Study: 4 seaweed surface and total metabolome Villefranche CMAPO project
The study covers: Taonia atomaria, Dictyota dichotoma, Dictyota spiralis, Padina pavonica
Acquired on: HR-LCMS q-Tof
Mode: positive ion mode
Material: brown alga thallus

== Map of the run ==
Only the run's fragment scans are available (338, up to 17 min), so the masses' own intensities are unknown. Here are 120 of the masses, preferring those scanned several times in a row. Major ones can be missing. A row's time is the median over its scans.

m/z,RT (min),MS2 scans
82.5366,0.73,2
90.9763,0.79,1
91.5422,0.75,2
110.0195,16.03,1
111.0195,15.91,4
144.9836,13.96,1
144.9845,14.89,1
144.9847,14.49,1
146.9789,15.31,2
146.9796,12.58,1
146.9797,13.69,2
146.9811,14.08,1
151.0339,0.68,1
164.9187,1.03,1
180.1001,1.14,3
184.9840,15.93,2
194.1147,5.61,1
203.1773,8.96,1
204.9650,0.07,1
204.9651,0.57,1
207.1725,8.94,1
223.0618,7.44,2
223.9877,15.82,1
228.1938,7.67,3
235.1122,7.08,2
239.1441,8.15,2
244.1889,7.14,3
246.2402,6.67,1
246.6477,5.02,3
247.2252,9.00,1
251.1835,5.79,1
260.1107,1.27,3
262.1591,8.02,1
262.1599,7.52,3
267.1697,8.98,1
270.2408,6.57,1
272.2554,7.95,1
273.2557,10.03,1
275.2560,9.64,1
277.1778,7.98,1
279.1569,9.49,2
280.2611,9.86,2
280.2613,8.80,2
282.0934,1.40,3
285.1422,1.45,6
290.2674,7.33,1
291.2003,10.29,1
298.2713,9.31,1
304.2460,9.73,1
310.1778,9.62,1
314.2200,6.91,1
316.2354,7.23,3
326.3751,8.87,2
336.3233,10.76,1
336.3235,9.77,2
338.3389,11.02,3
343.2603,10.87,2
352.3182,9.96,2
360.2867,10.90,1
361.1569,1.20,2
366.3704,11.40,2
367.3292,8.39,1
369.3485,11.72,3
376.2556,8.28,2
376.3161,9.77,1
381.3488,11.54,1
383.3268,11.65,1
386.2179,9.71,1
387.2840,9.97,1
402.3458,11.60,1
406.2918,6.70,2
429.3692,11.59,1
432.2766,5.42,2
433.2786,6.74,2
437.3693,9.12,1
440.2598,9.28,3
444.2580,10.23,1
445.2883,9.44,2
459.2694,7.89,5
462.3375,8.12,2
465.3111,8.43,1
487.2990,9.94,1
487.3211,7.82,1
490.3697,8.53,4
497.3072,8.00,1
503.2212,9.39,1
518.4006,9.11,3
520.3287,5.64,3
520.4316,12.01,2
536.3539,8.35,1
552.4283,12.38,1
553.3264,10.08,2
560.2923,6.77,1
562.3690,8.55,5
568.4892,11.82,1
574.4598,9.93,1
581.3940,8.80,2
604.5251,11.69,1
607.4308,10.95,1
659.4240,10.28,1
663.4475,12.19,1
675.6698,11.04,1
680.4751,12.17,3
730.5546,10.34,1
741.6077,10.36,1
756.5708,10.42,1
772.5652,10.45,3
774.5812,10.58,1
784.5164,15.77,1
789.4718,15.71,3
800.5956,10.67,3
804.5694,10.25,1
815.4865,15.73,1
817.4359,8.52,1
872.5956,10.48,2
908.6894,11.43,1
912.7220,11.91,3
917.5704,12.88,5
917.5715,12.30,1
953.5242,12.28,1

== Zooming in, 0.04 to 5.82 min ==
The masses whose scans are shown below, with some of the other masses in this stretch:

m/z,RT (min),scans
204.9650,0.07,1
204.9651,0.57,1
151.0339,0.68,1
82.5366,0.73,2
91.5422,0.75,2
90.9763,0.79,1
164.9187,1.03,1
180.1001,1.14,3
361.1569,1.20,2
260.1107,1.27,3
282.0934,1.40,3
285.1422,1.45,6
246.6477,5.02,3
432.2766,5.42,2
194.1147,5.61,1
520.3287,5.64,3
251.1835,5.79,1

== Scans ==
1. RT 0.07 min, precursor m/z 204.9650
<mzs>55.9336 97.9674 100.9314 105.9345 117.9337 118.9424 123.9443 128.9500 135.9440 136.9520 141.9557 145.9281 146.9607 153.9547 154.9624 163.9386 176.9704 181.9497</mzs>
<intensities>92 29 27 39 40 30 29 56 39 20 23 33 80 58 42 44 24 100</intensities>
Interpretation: Reads as inorganic or metal-containing ion.

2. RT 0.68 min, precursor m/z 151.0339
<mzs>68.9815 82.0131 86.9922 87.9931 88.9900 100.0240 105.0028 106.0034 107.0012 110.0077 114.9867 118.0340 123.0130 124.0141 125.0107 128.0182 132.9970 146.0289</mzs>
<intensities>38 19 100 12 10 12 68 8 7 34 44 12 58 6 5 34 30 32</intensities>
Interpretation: Probably not a sample metabolite as such: magnesium adduct ion, MgC5H7N2O2+. This scan alone may not settle the call.

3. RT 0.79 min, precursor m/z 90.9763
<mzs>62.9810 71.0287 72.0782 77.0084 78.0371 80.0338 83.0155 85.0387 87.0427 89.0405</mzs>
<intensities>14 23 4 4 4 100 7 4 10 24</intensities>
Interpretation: Losses from the precursor: CO to 62.9810.

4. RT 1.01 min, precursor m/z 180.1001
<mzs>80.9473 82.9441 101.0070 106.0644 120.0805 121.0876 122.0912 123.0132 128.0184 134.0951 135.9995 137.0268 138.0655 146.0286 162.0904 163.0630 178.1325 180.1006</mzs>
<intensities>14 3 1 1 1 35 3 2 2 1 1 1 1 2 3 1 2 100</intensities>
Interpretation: Ion formula probably C10H14NO2+. This spectrum alone may not be enough to confirm it.
Assigned peaks: 120.0805 C8H10N+ (loss of C2H4O2); 121.0876 C8H11N+•; 162.0904 C10H12NO+ (loss of H2O); 180.1006 C10H14NO2+ precursor

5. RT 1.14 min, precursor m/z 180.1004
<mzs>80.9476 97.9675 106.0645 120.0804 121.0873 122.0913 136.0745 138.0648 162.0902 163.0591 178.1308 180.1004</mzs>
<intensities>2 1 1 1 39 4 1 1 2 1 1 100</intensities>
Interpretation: Likely formula C10H13NO2 ([M+H]+, ion C10H14NO2+). Likely class: Pyridines and derivatives.
Assigned peaks: 121.0873 C8H11N+•; 162.0902 C10H12NO+ (loss of H2O); 180.1004 C10H14NO2+ precursor

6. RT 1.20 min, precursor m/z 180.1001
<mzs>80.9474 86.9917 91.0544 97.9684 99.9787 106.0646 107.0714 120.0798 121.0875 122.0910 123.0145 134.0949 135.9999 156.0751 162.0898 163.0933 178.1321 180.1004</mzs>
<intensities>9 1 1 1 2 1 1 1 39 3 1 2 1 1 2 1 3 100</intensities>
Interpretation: Ion formula probably C10H14NO2+. This spectrum alone may not be enough to confirm it.
Assigned peaks: 121.0875 C8H11N+•; 134.0949 C9H12N+ (loss of CH2O2); 180.1004 C10H14NO2+ precursor

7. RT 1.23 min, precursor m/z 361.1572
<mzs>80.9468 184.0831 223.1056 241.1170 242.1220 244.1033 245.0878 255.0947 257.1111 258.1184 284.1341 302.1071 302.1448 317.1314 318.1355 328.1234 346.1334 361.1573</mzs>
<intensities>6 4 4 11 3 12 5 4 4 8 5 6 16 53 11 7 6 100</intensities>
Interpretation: Likely formula C15H24N2O8 ([M+H]+, ion C15H25N2O8+). Likely class: Carboxylic acids and derivatives.
Assigned peaks: 223.1056 C11H15N2O3+ (loss of C4H10O5); 241.1170 C11H17N2O4+ (loss of C4H8O4); 244.1033 C10H16N2O5+•; 255.0947 C11H15N2O5+ (loss of C4H10O3); 257.1111 C11H17N2O5+ (loss of C4H8O3); 258.1184 C11H18N2O5+•; 302.1448 C13H22N2O6+•; 317.1314 C13H21N2O7+ (loss of C2H4O); 328.1234 C14H20N2O7+•; 346.1334 C14H22N2O8+•; 361.1573 C15H25N2O8+ precursor
Structure candidates for C15H24N2O8 [M+H]+, most likely first: COC1=C(NC(C(=O)O)C(C)O)CC(O)(CO)CC1=NC=C(O)CO (in silico) (13%); COC1=C(NCC(C)=O)CC(O)(CO)C(O)C1=NC(C(=O)O)C(C)O (5%); other (82%)

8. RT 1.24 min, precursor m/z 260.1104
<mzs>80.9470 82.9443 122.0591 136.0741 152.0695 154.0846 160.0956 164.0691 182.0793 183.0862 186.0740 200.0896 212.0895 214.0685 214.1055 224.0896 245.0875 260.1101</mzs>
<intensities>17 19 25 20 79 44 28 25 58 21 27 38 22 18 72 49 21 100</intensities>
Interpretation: Likely formula C11H17NO6 ([M+H]+, ion C11H18NO6+). Likely class: Carboxylic acids and derivatives.
Assigned peaks: 122.0591 C7H8NO+ (loss of C4H10O5); 136.0741 C8H10NO+ (loss of C3H8O5); 152.0695 C8H10NO2+ (loss of C3H8O4); 154.0846 C8H12NO2+ (loss of C3H6O4); 160.0956 C7H14NO3+ (loss of C4H4O3); 164.0691 C9H10NO2+; 182.0793 C9H12NO3+ (loss of C2H6O3); 183.0862 C6H15O6+ (loss of C5H3N); 186.0740 C8H12NO4+ (loss of C3H6O2); 200.0896 C9H14NO4+ (loss of C2H4O2); 212.0895 C10H14NO4+ (loss of CH4O2); 214.0685 C9H12NO5+ (loss of C2H6O); 214.1055 C10H16NO4+ (loss of CH2O2); 224.0896 C11H14NO4+ (loss of 2 H2O); 245.0875 C10H15NO6+•; 260.1101 C11H18NO6+ precursor

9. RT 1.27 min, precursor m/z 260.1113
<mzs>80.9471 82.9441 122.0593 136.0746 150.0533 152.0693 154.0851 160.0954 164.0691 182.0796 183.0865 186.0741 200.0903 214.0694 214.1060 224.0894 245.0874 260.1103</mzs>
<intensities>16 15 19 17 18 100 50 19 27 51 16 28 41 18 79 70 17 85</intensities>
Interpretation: Likely formula C11H17NO6 ([M+H]+, ion C11H18NO6+).
Assigned peaks: 122.0593 C7H8NO+ (loss of C4H10O5); 136.0746 C8H10NO+ (loss of C3H8O5); 150.0533 C8H8NO2+; 152.0693 C8H10NO2+ (loss of C3H8O4); 154.0851 C8H12NO2+ (loss of C3H6O4); 160.0954 C7H14NO3+ (loss of C4H4O3); 164.0691 C9H10NO2+; 182.0796 C9H12NO3+ (loss of C2H6O3); 186.0741 C8H12NO4+ (loss of C3H6O2); 200.0903 C9H14NO4+ (loss of C2H4O2); 214.0694 C9H12NO5+ (loss of C2H6O); 214.1060 C10H16NO4+ (loss of CH2O2); 224.0894 C11H14NO4+ (loss of 2 H2O); 245.0874 C10H15NO6+•; 260.1103 C11H18NO6+ precursor

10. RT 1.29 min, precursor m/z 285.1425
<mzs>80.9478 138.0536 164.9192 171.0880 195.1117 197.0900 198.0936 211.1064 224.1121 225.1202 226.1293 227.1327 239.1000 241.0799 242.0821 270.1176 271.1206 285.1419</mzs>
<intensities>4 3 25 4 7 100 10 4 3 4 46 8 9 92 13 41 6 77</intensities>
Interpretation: C13H20N2O5, seen as [M+H]+; assigned to Palythene, CC=CNC1=C(OC)C(=NCC(=O)O)CC(O)(CO)C1. Likely class: Carboxylic acids and derivatives.
Assigned peaks: 195.1117 C10H15N2O2+ (loss of C3H6O3); 197.0900 C9H13N2O3+ (loss of C4H8O2); 226.1293 C11H18N2O3+•; 239.1000 C11H15N2O4+ (loss of C2H6O); 241.0799 C10H13N2O5+ (loss of C3H8); 285.1419 C13H21N2O5+ precursor
Structure candidates for C13H20N2O5 [M+H]+, most likely first: Palythene, CC=CNC1=C(OC)C(=NCC(=O)O)CC(O)(CO)C1 (95%); other (5%)

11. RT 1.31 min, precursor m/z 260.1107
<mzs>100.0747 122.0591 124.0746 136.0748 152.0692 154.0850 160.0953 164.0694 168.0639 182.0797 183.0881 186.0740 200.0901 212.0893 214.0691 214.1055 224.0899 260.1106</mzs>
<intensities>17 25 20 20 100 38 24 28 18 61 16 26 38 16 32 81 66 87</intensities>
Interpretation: Likely formula C11H17NO6 ([M+H]+, ion C11H18NO6+). Likely class: Carboxylic acids and derivatives.
Assigned peaks: 100.0747 C5H10NO+ (loss of C6H8O5); 122.0591 C7H8NO+ (loss of C4H10O5); 124.0746 C7H10NO+ (loss of C4H8O5); 136.0748 C8H10NO+ (loss of C3H8O5); 152.0692 C8H10NO2+ (loss of C3H8O4); 154.0850 C8H12NO2+ (loss of C3H6O4); 160.0953 C7H14NO3+ (loss of C4H4O3); 164.0694 C9H10NO2+; 168.0639 C8H10NO3+ (loss of C3H8O3); 182.0797 C9H12NO3+ (loss of C2H6O3); 183.0881 C9H13NO3+•; 186.0740 C8H12NO4+ (loss of C3H6O2); 200.0901 C9H14NO4+ (loss of C2H4O2); 212.0893 C10H14NO4+ (loss of CH4O2); 214.0691 C9H12NO5+ (loss of C2H6O); 214.1055 C10H16NO4+ (loss of CH2O2); 224.0899 C11H14NO4+ (loss of 2 H2O); 260.1106 C11H18NO6+ precursor

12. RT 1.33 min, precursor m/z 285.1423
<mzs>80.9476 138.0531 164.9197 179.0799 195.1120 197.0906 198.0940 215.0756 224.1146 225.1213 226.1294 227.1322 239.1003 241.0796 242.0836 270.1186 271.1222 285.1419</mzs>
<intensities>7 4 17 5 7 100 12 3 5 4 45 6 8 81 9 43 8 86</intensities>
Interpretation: Formula C13H20N2O5, ion [M+H]+. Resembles Palythene (CC=CNC1=C(OC)C(=NCC(=O)O)CC(O)(CO)C1) but not peak for peak; possibly an isomer. The isomer CCC=NC1=C(OC)C(=NCC(=O)O)CC(O)(CO)C1 fits about as well. Class: Organic acids and derivatives / Carboxylic acids and derivatives.
Assigned peaks: 138.0531 C7H8NO2+ (loss of C6H13NO3); 179.0799 C9H11N2O2+ (loss of C4H10O3); 195.1120 C10H15N2O2+ (loss of C3H6O3); 197.0906 C9H13N2O3+ (loss of C4H8O2); 226.1294 C11H18N2O3+•; 239.1003 C11H15N2O4+ (loss of C2H6O); 241.0796 C10H13N2O5+ (loss of C3H8); 270.1186 C12H18N2O5+•; 285.1419 C13H21N2O5+ precursor

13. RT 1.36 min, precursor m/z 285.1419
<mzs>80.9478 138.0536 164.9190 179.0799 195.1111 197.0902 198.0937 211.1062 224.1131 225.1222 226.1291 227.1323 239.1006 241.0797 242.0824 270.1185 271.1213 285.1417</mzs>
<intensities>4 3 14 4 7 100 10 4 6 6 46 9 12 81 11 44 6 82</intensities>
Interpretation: [M+H]+ of Palythene (C13H20N2O5); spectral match. CC=CNC1=C(OC)C(=NCC(=O)O)CC(O)(CO)C1 The spectrum does not separate it from CCC=NC1=C(OC)C(=NCC(=O)O)CC(O)(CO)C1.
Assigned peaks: 138.0536 C7H8NO2+ (loss of C6H13NO3); 179.0799 C9H11N2O2+ (loss of C4H10O3); 195.1111 C10H15N2O2+ (loss of C3H6O3); 197.0902 C9H13N2O3+ (loss of C4H8O2); 226.1291 C11H18N2O3+•; 239.1006 C11H15N2O4+ (loss of C2H6O); 241.0797 C10H13N2O5+ (loss of C3H8); 270.1185 C12H18N2O5+•; 285.1417 C13H21N2O5+ precursor

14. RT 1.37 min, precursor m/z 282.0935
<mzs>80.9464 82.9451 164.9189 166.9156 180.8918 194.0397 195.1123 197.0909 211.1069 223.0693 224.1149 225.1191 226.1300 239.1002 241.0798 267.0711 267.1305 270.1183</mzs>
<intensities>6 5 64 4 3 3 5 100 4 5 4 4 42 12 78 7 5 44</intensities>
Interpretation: Ion formula probably C11H17NNaO6+. This ion alone may not settle the call. Much of the strong signal is not assigned to this ion.

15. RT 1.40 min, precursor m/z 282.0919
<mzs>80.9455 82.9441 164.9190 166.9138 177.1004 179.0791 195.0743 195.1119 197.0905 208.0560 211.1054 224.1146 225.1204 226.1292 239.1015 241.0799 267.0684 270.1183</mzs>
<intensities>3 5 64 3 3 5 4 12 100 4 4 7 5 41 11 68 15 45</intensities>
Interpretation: The ion is C11H17NNaO6+. This ion alone may not settle the call. Much of the strong signal is not assigned to this ion.

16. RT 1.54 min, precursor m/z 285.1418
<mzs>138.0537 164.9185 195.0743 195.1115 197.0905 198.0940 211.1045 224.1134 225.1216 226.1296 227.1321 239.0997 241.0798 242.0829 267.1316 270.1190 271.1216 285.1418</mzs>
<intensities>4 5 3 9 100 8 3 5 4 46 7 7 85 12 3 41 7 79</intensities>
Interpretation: [M+H]+ of Palythene (C13H20N2O5); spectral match. CC=CNC1=C(OC)C(=NCC(=O)O)CC(O)(CO)C1 The isomer CCC=NC1=C(OC)C(=NCC(=O)O)CC(O)(CO)C1 fits about as well. Belongs to Organic acids and derivatives / Carboxylic acids and derivatives.
Assigned peaks: 138.0537 C7H8NO2+ (loss of C6H13NO3); 195.1115 C10H15N2O2+ (loss of C3H6O3); 197.0905 C9H13N2O3+ (loss of C4H8O2); 226.1296 C11H18N2O3+•; 241.0798 C10H13N2O5+ (loss of C3H8); 267.1316 C13H19N2O4+ (loss of H2O); 270.1190 C12H18N2O5+•; 285.1418 C13H21N2O5+ precursor

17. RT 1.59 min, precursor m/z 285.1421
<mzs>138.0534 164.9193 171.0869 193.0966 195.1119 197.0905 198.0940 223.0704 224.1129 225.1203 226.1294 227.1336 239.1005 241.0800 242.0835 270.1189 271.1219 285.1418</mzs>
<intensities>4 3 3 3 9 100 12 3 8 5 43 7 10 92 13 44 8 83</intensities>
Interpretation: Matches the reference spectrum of Palythene. Formula C13H20N2O5, ion [M+H]+, structure CC=CNC1=C(OC)C(=NCC(=O)O)CC(O)(CO)C1. The spectrum does not separate it from CCC=NC1=C(OC)C(=NCC(=O)O)CC(O)(CO)C1.
Assigned peaks: 138.0534 C7H8NO2+ (loss of C6H13NO3); 195.1119 C10H15N2O2+ (loss of C3H6O3); 197.0905 C9H13N2O3+ (loss of C4H8O2); 226.1294 C11H18N2O3+•; 239.1005 C11H15N2O4+ (loss of C2H6O); 241.0800 C10H13N2O5+ (loss of C3H8); 270.1189 C12H18N2O5+•; 285.1418 C13H21N2O5+ precursor

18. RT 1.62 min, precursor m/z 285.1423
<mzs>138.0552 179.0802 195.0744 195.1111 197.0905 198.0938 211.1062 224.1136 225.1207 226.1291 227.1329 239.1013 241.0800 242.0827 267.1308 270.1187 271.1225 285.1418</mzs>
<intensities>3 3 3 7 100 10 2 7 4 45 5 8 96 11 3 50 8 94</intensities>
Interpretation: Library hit: Palythene; C13H20N2O5; [M+H]+; OCC1(O)CC(=NCC(=O)O)C(OC)=C(NC=CC)C1. Alternative with the same formula: CCC=NC1=C(OC)C(=NCC(=O)O)CC(O)(CO)C1.
Assigned peaks: 179.0802 C9H11N2O2+ (loss of C4H10O3); 195.1111 C10H15N2O2+ (loss of C3H6O3); 197.0905 C9H13N2O3+ (loss of C4H8O2); 226.1291 C11H18N2O3+•; 239.1013 C11H15N2O4+ (loss of C2H6O); 241.0800 C10H13N2O5+ (loss of C3H8); 267.1308 C13H19N2O4+ (loss of H2O); 270.1187 C12H18N2O5+•; 285.1418 C13H21N2O5+ precursor

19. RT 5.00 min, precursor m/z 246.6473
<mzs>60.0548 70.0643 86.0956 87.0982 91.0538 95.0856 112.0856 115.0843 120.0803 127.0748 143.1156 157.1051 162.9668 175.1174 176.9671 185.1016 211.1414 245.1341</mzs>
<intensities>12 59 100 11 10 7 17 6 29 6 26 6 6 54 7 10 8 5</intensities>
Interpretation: Unknown.

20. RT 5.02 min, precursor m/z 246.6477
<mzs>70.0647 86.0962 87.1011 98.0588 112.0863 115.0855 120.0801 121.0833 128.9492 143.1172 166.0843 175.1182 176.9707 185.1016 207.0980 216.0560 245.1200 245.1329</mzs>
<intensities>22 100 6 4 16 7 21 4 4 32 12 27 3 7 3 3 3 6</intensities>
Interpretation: Unknown.

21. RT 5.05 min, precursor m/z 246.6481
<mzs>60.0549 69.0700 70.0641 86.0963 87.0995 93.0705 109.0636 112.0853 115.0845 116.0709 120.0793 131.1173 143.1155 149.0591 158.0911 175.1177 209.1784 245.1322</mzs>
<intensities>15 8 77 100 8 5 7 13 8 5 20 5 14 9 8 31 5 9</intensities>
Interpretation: Not annotated.

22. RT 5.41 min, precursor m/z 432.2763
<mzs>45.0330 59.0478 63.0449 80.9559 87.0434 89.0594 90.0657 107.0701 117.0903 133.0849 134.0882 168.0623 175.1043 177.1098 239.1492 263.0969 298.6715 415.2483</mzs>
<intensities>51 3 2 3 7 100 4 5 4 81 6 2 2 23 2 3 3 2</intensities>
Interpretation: Likely Nonaethylene glycol, OCCOCCOCCOCCOCCOCCOCCOCCOCCO (C18H38O10, [M+NH4]+). Likely class: Organooxygen compounds.
Assigned peaks: 45.0330 C2H5O+; 87.0434 C4H7O2+; 89.0594 C4H9O2+; 107.0701 C4H11O3+; 117.0903 C6H13O2+; 133.0849 C6H13O3+
Structure candidates for C18H38O10 [M+NH4]+, most likely first: Nonaethylene glycol, OCCOCCOCCOCCOCCOCCOCCOCCOCCO (83%); other (17%)

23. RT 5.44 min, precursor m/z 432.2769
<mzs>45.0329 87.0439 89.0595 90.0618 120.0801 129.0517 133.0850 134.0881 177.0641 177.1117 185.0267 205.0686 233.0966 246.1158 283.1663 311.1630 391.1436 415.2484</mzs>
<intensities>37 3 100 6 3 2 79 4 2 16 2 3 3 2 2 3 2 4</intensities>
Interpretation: Likely Nonaethylene glycol, OCCOCCOCCOCCOCCOCCOCCOCCOCCO (C18H38O10, [M+NH4]+). Likely class: Organooxygen compounds.
Assigned peaks: 45.0329 C2H5O+; 89.0595 C4H9O2+; 133.0850 C6H13O3+; 177.1117 C8H17O4+
Structure candidates for C18H38O10 [M+NH4]+, most likely first: Nonaethylene glycol, OCCOCCOCCOCCOCCOCCOCCOCCOCCO (83%); other (17%)

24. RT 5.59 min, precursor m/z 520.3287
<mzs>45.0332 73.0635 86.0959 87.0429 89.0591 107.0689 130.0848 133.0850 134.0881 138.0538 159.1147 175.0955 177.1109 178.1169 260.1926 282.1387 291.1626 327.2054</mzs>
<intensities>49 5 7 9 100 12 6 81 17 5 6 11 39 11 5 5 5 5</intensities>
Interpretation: Likely undecaethylene glycol, OCCOCCOCCOCCOCCOCCOCCOCCOCCOCCOCCO (C22H46O12, [M+NH4]+).
Assigned peaks: 45.0332 C2H5O+; 73.0635 C4H9O+; 87.0429 C4H7O2+; 89.0591 C4H9O2+; 107.0689 C4H11O3+; 133.0850 C6H13O3+; 175.0955 C8H15O4+; 177.1109 C8H17O4+
Structure candidates for C22H46O12 [M+NH4]+, most likely first: undecaethylene glycol, OCCOCCOCCOCCOCCOCCOCCOCCOCCOCCOCCO (78%); other (22%)

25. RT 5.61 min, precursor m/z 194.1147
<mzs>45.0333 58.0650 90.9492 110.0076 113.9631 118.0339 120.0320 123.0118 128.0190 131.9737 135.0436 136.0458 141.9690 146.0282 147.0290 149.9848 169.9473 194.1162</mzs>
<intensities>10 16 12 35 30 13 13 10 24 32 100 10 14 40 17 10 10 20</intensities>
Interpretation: Ion formula probably C11H16NO2+. This spectrum alone may not be enough to confirm it. Much of the strong signal is not assigned to this ion.

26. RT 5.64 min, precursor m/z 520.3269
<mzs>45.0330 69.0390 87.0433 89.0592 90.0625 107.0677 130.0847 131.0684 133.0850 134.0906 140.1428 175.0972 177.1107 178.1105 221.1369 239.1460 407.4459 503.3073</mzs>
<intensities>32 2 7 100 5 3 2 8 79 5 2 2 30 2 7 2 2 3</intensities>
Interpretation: C22H46O12, seen as [M+NH4]+; assigned to undecaethylene glycol, OCCOCCOCCOCCOCCOCCOCCOCCOCCOCCOCCO. Likely class: Organooxygen compounds.
Assigned peaks: 45.0330 C2H5O+; 87.0433 C4H7O2+; 89.0592 C4H9O2+; 133.0850 C6H13O3+; 177.1107 C8H17O4+; 221.1369 C10H21O5+
Structure candidates for C22H46O12 [M+NH4]+, most likely first: undecaethylene glycol, OCCOCCOCCOCCOCCOCCOCCOCCOCCOCCOCCO (94%); other (6%)

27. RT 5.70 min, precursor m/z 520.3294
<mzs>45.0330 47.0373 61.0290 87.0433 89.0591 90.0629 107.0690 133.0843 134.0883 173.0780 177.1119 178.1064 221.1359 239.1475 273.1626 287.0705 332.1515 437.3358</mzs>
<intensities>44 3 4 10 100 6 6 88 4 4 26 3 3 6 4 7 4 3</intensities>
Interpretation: Level 3: C22H46O12 | [M+NH4]+ | undecaethylene glycol or isomer | OCCOCCOCCOCCOCCOCCOCCOCCOCCOCCOCCO.
Assigned peaks: 87.0433 C4H7O2+; 89.0591 C4H9O2+; 133.0843 C6H13O3+; 177.1119 C8H17O4+; 178.1064 C7H16NO4+; 221.1359 C10H21O5+

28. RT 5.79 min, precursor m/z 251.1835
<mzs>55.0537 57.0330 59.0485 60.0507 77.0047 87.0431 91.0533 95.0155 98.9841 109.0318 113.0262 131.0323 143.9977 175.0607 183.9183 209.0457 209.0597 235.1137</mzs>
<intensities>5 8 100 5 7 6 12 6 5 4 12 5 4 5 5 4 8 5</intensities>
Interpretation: Likely formula C12H26O5 ([M+H]+, ion C12H27O5+).
Assigned peaks: 55.0537 C4H7+; 57.0330 C3H5O+; 59.0485 C3H7O+ (loss of C9H20O4); 87.0431 C4H7O2+; 91.0533 C7H7+
Structure candidates for C12H26O5 [M+H]+, most likely first: Tetrapropylene glycol, CC(O)COC(C)COC(C)COC(C)CO (44%); CC(O)COC(C)COCC(C)OCC(C)O (6%); other (50%)

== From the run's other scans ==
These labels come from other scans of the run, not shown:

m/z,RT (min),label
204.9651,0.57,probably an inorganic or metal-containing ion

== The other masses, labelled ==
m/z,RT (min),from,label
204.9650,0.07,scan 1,probably an inorganic or metal-containing ion
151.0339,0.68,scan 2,probably a magnesium adduct ion
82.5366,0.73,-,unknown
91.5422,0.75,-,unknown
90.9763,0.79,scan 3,unknown
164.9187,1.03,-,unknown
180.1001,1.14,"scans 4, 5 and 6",probably C10H13NO2 [M+H]+
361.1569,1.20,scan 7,probably C15H24N2O8 [M+H]+
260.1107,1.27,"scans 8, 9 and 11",probably C11H17NO6 [M+H]+
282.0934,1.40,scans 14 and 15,tentatively C11H17NNaO6+ (the spectrum may be mixed)
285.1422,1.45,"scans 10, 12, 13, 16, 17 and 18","Palythene, C13H20N2O5 [M+H]+"
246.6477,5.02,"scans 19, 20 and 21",unknown
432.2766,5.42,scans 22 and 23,"likely Nonaethylene glycol, C18H38O10 [M+NH4]+, usually a lab contaminant"
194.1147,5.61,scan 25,tentatively C11H16NO2+ (the spectrum may be mixed)
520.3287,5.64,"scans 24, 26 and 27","likely undecaethylene glycol, C22H46O12 [M+NH4]+, usually a lab contaminant"
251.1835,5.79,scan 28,probably C12H26O5 [M+H]+